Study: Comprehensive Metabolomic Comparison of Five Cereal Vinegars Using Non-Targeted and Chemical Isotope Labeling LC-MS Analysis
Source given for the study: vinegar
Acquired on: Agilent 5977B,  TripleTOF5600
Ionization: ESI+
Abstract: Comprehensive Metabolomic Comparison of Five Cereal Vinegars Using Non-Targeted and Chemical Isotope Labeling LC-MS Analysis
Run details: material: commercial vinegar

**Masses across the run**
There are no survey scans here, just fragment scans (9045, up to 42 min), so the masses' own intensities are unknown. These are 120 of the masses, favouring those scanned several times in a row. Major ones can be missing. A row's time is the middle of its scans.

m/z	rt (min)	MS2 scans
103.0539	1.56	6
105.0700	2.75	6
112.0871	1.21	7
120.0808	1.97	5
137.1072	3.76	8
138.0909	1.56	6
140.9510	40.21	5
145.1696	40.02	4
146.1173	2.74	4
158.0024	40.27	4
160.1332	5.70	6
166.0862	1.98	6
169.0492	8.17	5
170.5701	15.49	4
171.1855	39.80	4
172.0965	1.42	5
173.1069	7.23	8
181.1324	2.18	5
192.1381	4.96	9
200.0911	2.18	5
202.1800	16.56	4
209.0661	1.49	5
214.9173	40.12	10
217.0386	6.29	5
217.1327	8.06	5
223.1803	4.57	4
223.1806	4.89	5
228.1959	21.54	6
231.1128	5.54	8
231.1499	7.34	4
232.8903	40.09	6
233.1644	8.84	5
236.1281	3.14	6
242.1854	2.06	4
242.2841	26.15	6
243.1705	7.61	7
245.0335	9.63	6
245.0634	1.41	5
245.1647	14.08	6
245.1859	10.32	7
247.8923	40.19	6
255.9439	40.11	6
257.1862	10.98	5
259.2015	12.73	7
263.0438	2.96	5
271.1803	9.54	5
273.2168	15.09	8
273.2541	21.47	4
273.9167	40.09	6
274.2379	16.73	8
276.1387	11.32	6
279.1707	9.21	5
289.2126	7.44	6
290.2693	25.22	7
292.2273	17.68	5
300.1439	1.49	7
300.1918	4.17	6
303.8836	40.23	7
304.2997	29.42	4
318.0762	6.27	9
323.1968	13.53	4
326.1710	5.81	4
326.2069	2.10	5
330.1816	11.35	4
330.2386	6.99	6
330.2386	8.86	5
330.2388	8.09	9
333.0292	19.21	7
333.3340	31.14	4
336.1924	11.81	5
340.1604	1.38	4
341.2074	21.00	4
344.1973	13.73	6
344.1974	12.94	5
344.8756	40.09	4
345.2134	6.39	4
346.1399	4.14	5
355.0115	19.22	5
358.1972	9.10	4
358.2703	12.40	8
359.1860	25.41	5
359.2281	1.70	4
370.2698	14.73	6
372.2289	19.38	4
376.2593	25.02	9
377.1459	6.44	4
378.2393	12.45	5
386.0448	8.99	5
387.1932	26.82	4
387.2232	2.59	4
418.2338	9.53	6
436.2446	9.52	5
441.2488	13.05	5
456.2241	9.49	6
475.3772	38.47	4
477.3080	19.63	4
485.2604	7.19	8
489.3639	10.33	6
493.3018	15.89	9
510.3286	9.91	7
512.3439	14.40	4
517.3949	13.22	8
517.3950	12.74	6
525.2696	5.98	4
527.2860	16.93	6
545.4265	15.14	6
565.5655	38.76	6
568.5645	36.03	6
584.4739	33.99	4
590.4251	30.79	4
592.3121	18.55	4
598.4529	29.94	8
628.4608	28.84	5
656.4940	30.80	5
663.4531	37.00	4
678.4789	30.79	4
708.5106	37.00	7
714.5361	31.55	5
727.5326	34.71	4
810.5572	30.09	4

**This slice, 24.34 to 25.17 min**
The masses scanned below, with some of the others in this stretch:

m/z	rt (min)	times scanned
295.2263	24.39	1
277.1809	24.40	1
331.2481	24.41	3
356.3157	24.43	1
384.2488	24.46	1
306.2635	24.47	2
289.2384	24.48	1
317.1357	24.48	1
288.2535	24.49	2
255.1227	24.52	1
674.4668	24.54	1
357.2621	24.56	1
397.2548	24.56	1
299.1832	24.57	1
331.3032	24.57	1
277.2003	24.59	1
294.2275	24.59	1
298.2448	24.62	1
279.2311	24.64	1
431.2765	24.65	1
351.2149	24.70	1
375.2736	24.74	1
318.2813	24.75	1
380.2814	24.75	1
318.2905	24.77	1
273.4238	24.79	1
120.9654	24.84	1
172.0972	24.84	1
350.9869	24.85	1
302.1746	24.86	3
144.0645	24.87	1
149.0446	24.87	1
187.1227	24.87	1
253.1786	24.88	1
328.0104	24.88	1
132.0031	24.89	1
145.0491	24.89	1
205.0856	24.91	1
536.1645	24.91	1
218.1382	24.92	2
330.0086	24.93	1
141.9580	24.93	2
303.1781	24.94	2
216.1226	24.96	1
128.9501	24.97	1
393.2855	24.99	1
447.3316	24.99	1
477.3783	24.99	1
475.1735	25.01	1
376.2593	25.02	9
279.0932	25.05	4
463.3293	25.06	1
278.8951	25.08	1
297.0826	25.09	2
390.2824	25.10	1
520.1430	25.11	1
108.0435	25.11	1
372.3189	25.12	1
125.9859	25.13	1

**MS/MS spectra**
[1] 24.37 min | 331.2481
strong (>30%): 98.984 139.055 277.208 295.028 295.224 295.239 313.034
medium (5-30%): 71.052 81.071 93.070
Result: Fragments with one fitting formula: 93.070 C7H9+.

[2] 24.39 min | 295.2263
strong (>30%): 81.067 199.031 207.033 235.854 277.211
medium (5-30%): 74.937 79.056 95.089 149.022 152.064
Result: Ion formula probably C18H31O3+. The call may need more than this one scan. Some main peaks are unassigned, so the spectrum may be mixed.

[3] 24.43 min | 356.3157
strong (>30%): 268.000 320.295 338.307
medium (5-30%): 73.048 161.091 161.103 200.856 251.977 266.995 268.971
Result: Composition C21H42NO3+; not identified further.
Peak formulas, by exact mass:
- m/z 338.307 C21H40NO2+ loss of H2O
- m/z 320.295 C21H38NO+ loss of 2 H2O

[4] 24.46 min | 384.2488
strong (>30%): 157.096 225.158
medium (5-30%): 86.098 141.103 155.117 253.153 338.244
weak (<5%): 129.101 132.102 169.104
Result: Mass differences fit CH2O2 to 338.244. Fragments with one fitting formula: 141.103 C7H13N2O+.

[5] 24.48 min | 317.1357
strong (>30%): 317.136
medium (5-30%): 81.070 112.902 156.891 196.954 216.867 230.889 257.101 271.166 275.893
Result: Fragments with one fitting formula: 81.070 C6H9+.

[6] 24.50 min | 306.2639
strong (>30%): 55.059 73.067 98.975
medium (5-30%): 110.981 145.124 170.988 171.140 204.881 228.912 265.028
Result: Ion formula probably C16H36NO4+. Some main peaks are unassigned, so the spectrum may be mixed.

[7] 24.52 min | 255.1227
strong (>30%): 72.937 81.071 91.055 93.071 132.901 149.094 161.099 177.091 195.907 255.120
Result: Mass differences fit C6H10O5 to 93.071. Fragments with one fitting formula: 91.055 C7H7+, 81.071 C6H9+. Often a marker: 91.055 (benzyl or tropylium); isomers are possible.

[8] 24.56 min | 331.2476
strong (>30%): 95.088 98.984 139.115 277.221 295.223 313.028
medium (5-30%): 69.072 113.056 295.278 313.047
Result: Ion formula probably C18H35O5+. Some main peaks are unassigned, so the spectrum may be mixed.

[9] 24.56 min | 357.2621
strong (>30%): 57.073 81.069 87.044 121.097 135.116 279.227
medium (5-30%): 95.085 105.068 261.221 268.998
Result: Ion formula probably C20H37O5+. A better scan would help confirm this. Some main peaks are unassigned, so the spectrum may be mixed.

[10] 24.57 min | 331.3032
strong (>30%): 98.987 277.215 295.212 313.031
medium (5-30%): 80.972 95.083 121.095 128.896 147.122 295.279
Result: Unknown.

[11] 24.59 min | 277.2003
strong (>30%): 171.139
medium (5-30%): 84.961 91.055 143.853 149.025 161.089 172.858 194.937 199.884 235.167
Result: Fragments with one fitting formula: 91.055 C7H7+. Tentative formulas, best first: C14H29O5+ 0.14.

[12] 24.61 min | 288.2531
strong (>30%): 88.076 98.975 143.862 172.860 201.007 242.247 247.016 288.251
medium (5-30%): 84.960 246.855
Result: C16H34NO3+; most likely C16H33NO3 as [M+H]+. No structure assigned. Some main peaks are unassigned, so the spectrum may be mixed.

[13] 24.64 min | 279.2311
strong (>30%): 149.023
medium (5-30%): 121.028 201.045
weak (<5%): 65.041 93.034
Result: Ion formula probably C18H31O2+. The call may need more than this one scan. Some main peaks are unassigned, so the spectrum may be mixed.

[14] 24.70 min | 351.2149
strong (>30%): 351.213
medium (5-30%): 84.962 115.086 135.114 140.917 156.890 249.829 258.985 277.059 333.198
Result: Fragments with one fitting formula: 115.086 C5H11N2O+.

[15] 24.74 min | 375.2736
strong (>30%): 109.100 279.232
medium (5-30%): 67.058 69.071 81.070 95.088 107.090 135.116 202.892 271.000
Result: Ion formula probably C20H39O6+.
Peak formulas, by exact mass:
- m/z 279.232 C18H31O2+
- m/z 135.116 C10H15+
- m/z 109.100 C8H13+
- m/z 81.070 C6H9+

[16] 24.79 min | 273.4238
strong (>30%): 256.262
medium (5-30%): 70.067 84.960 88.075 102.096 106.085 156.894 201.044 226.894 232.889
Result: Unassigned.

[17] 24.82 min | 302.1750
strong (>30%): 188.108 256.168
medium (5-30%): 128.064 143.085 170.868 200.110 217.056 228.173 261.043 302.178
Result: Tentative formulas, best first: C18H24NO3+ 0.92. If right, neutral C18H23NO3, [M+H]+. Under C18H24NO3+: assigned product ions: 256.168 C17H22NO+, 188.108 C12H14NO+, 143.085 C11H11+.

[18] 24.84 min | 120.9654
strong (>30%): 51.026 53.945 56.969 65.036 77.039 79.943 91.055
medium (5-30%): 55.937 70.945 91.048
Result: No confident match or formula.

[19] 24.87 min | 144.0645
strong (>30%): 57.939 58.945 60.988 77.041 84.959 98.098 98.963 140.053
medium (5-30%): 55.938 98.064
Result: Ion formula probably C6H10NO3+. The call may need more than this one scan. Some main peaks are unassigned, so the spectrum may be mixed.

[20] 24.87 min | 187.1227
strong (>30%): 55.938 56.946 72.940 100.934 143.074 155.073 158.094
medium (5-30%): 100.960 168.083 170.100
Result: C12H15N2+; most likely C12H14N2 as [M+H]+. No structure assigned. Some main peaks are unassigned, so the spectrum may be mixed.

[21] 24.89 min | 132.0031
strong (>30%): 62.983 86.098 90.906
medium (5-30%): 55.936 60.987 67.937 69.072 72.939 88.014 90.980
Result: Reads as inorganic or metal-containing ion.

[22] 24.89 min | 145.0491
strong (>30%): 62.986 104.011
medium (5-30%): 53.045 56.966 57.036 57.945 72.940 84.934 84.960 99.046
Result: Composition C6H9O4+; not identified further. Some main peaks are unassigned, so the spectrum may be mixed.

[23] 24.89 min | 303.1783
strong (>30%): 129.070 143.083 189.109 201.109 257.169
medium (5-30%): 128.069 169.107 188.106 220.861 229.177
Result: Composition C18H24NO3+; not identified further. The selected precursor is its M+1 isotope peak.

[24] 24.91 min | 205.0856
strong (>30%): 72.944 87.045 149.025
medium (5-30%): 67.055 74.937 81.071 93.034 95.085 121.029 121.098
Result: C12H13O3+; most likely C12H12O3 as [M+H]+. No structure assigned.

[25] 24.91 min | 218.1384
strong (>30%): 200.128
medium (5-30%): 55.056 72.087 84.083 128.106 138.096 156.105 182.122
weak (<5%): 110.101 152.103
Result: Ion formula probably C10H20NO4+. The call may need more than this one scan.
Peak formulas, by exact mass:
- m/z 200.128 C10H18NO3+ loss of H2O
- m/z 128.106 C7H14NO+ loss of C3H6O3

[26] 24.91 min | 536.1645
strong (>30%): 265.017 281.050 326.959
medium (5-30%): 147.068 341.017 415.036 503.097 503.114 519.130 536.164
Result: Reads as siloxane background ion.

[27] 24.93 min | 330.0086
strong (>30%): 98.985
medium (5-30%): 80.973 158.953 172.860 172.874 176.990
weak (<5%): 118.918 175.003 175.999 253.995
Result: Reads as inorganic or metal-containing ion.

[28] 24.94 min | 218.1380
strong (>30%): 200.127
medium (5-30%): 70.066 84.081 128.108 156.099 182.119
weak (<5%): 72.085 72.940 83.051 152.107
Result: Composition C10H20NO4+; not identified further.
Peak formulas, by exact mass:
- m/z 200.127 C10H18NO3+ loss of H2O
- m/z 128.108 C7H14NO+ loss of C3H6O3
- m/z 84.081 C5H10N+
- m/z 70.066 C4H8N+

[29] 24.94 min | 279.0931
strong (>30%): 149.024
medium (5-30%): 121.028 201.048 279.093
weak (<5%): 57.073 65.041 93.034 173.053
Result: Composition C18H16OP+; not identified further. Some main peaks are unassigned, so the spectrum may be mixed.

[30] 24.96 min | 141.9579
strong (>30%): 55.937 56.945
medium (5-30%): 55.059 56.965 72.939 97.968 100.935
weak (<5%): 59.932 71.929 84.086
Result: Reads as inorganic or metal-containing ion.

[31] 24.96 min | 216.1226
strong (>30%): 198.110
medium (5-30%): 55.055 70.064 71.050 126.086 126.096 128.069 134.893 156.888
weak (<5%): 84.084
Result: Mass differences fit C6H10O4 to 70.064. Fragments with one fitting formula: 70.064 C4H8N+, 55.055 C4H7+. Often a marker: 70.064 (proline immonium); isomers are possible.

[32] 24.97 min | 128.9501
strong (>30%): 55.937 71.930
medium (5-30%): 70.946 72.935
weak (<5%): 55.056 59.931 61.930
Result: Reads as inorganic or metal-containing ion.

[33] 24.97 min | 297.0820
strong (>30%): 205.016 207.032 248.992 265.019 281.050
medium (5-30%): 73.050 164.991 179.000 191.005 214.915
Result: Reads as siloxane background ion.

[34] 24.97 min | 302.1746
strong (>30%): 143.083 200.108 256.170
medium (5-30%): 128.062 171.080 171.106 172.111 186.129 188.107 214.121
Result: C18H24NO3+; most likely C18H23NO3 as [M+H]+. No structure assigned. Likely class: Carboxylic acids and derivatives.
Peak formulas, by exact mass:
- m/z 256.170 C17H22NO+ loss of CH2O2
- m/z 200.108 C13H14NO+
- m/z 188.107 C12H14NO+
- m/z 172.111 C12H14N+
- m/z 171.080 C12H11O+
- m/z 128.062 C10H8+•

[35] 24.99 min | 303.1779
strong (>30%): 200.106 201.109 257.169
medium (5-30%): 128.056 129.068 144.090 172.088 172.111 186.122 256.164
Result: Composition C18H24NO3+; not identified further. The selected precursor is its M+1 isotope peak.

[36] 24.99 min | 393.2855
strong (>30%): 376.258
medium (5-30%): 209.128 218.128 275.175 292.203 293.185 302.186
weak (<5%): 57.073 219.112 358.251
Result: Tentatively CC(C)(C)C(=O)Nc1cc(NC(=O)C(C)(C)C)cc(NC(=O)C(C)(C)C)c1 (C21H33N3O3, [M+NH4]+). Likely class: Benzene and substituted derivatives.
Peak formulas, by exact mass:
- m/z 376.258 C21H34N3O3+ loss of NH3
- m/z 302.186 C19H26O3+•
- m/z 293.185 C16H25N2O3+
- m/z 292.203 C16H26N3O2+
- m/z 275.175 C16H23N2O2+
- m/z 218.128 C12H16N3O+
- m/z 209.128 C11H17N2O2+
Chance of each structure for C21H33N3O3 [M+NH4]+:
- CC(C)(C)C(=O)Nc1cc(NC(=O)C(C)(C)C)cc(NC(=O)C(C)(C)C)c1 0.64
- N-[3,5-bis(2-methylbutanoylamino)phenyl]-2-methylbutanamide, CCC(C)C(=O)Nc1cc(NC(=O)C(C)CC)cc(NC(=O)C(C)CC)c1 0.05
- other 0.31

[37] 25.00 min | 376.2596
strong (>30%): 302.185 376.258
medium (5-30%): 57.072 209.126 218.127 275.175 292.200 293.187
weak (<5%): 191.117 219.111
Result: Comes out with scan 36, and the two masses fit one molecule, C21H33N3O3, as [M+NH4]+ there and [M+H]+ here. [M+H]+ of C21H33N3O3, probably CC(C)(C)C(=O)Nc1cc(NC(=O)C(C)(C)C)cc(NC(=O)C(C)(C)C)c1. A better scan would help confirm this.
Peak formulas, by exact mass:
- m/z 376.258 precursor
- m/z 302.185 C17H24N3O2+ loss of C4H10O
- m/z 293.187 C16H25N2O3+ loss of C5H9N
- m/z 275.175 C16H23N2O2+ from *c1cc(NC(=O)C(C)(C)C)cc(NC(=O)C(C)(C)C)c1
- m/z 191.117 C11H15N2O+
Chance of each structure for C21H33N3O3 [M+H]+:
- CC(C)(C)C(=O)Nc1cc(NC(=O)C(C)(C)C)cc(NC(=O)C(C)(C)C)c1 0.71
- other 0.29

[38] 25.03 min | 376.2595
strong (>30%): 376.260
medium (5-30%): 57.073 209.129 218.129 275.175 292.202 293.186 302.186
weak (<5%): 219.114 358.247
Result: Appears at about the same time as scan 36, and the two masses fit one molecule, C21H33N3O3, as [M+NH4]+ there and [M+H]+ here. The ion is then C21H34N3O3+.
Peak formulas, by exact mass:
- m/z 376.260 precursor
- m/z 358.247 C21H32N3O2+ loss of H2O
- m/z 302.186 C17H24N3O2+ loss of C4H10O
- m/z 293.186 C16H25N2O3+ loss of C5H9N
- m/z 292.202 C16H26N3O2+ loss of C5H8O
- m/z 275.175 C16H23N2O2+
- m/z 219.114 C12H15N2O2+
- m/z 218.129 C12H16N3O+
- m/z 209.129 C11H17N2O2+

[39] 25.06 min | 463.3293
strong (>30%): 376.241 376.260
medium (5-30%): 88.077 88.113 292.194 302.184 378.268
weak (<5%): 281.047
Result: Fragments with one fitting formula: 88.113 C5H14N+, 88.077 C4H10NO+.

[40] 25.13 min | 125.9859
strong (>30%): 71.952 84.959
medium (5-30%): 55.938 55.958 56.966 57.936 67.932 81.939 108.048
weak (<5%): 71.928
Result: Reads as inorganic or metal-containing ion.

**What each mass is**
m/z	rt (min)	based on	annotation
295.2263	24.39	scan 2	tentatively C18H31O3+ (the spectrum may be mixed)
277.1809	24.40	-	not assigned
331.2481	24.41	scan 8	tentatively C18H35O5+ (the spectrum may be mixed)
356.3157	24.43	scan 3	C21H42NO3+
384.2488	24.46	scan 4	not assigned
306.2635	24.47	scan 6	tentatively C16H36NO4+ (the spectrum may be mixed)
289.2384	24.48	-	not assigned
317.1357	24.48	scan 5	not assigned
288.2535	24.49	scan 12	probably C16H33NO3 [M+H]+ (the spectrum may be mixed)
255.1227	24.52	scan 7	not assigned
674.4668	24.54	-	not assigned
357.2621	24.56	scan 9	tentatively C20H37O5+ (the spectrum may be mixed)
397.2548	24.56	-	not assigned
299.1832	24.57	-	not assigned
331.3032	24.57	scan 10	not assigned
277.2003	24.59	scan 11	not assigned
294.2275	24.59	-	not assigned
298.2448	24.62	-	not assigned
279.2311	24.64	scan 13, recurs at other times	tentatively C18H31O2+ (the spectrum may be mixed) (perhaps background, or a peak's tail)
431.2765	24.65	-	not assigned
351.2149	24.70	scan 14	not assigned
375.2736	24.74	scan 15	tentatively C20H39O6+
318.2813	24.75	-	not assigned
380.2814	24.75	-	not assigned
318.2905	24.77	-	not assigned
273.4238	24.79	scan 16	not assigned
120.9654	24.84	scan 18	not assigned
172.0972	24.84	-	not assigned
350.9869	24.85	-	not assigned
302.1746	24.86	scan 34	probably C18H23NO3 [M+H]+
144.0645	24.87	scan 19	tentatively C6H10NO3+ (the spectrum may be mixed)
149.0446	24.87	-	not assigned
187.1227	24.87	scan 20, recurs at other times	probably C12H14N2 [M+H]+ (the spectrum may be mixed) (perhaps background, or a peak's tail)
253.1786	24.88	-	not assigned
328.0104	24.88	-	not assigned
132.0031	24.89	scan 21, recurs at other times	probably an inorganic or metal-containing ion (perhaps background, or a peak's tail)
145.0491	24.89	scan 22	probably C6H9O4+ (the spectrum may be mixed)
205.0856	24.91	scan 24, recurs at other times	probably C12H12O3 [M+H]+ (perhaps background, or a peak's tail)
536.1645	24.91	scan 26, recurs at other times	probably a siloxane background ion (perhaps background, or a peak's tail)
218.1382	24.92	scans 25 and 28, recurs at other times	tentatively C10H20NO4+ (perhaps background, or a peak's tail)
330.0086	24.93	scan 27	probably an inorganic or metal-containing ion
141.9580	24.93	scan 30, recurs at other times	probably an inorganic or metal-containing ion (perhaps background, or a peak's tail)
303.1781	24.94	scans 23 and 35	perhaps an isotope peak of C18H24NO3+
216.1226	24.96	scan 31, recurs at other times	not assigned (perhaps background, or a peak's tail)
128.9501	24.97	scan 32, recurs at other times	probably an inorganic or metal-containing ion (perhaps background, or a peak's tail)
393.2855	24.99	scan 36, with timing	probably [M+NH4]+ of the molecule that gives 376.2593 (C21H33N3O3), usually a lab contaminant
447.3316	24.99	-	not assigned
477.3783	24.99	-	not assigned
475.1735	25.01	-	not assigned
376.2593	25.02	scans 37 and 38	likely CC(C)(C)C(=O)Nc1cc(NC(=O)C(C)(C)C)cc(NC(=O)C(C)(C)C)c1, C21H33N3O3 [M+H]+, usually a lab contaminant
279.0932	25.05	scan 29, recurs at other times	probably C18H16OP+ (the spectrum may be mixed) (perhaps background, or a peak's tail)
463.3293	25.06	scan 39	not assigned
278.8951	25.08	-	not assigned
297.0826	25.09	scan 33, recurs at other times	probably a siloxane background ion (perhaps background, or a peak's tail)
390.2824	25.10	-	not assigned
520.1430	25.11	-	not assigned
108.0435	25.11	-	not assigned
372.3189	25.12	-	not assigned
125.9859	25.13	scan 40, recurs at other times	probably an inorganic or metal-containing ion (perhaps background, or a peak's tail)

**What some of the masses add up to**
- At 25.02 min, 2 masses probably come from one molecule, likely CC(C)(C)C(=O)Nc1cc(NC(=O)C(C)(C)C)cc(NC(=O)C(C)(C)C)c1 (C21H33N3O3), usually a lab contaminant: 376.2593 [M+H]+ and 393.2855 [M+NH4]+.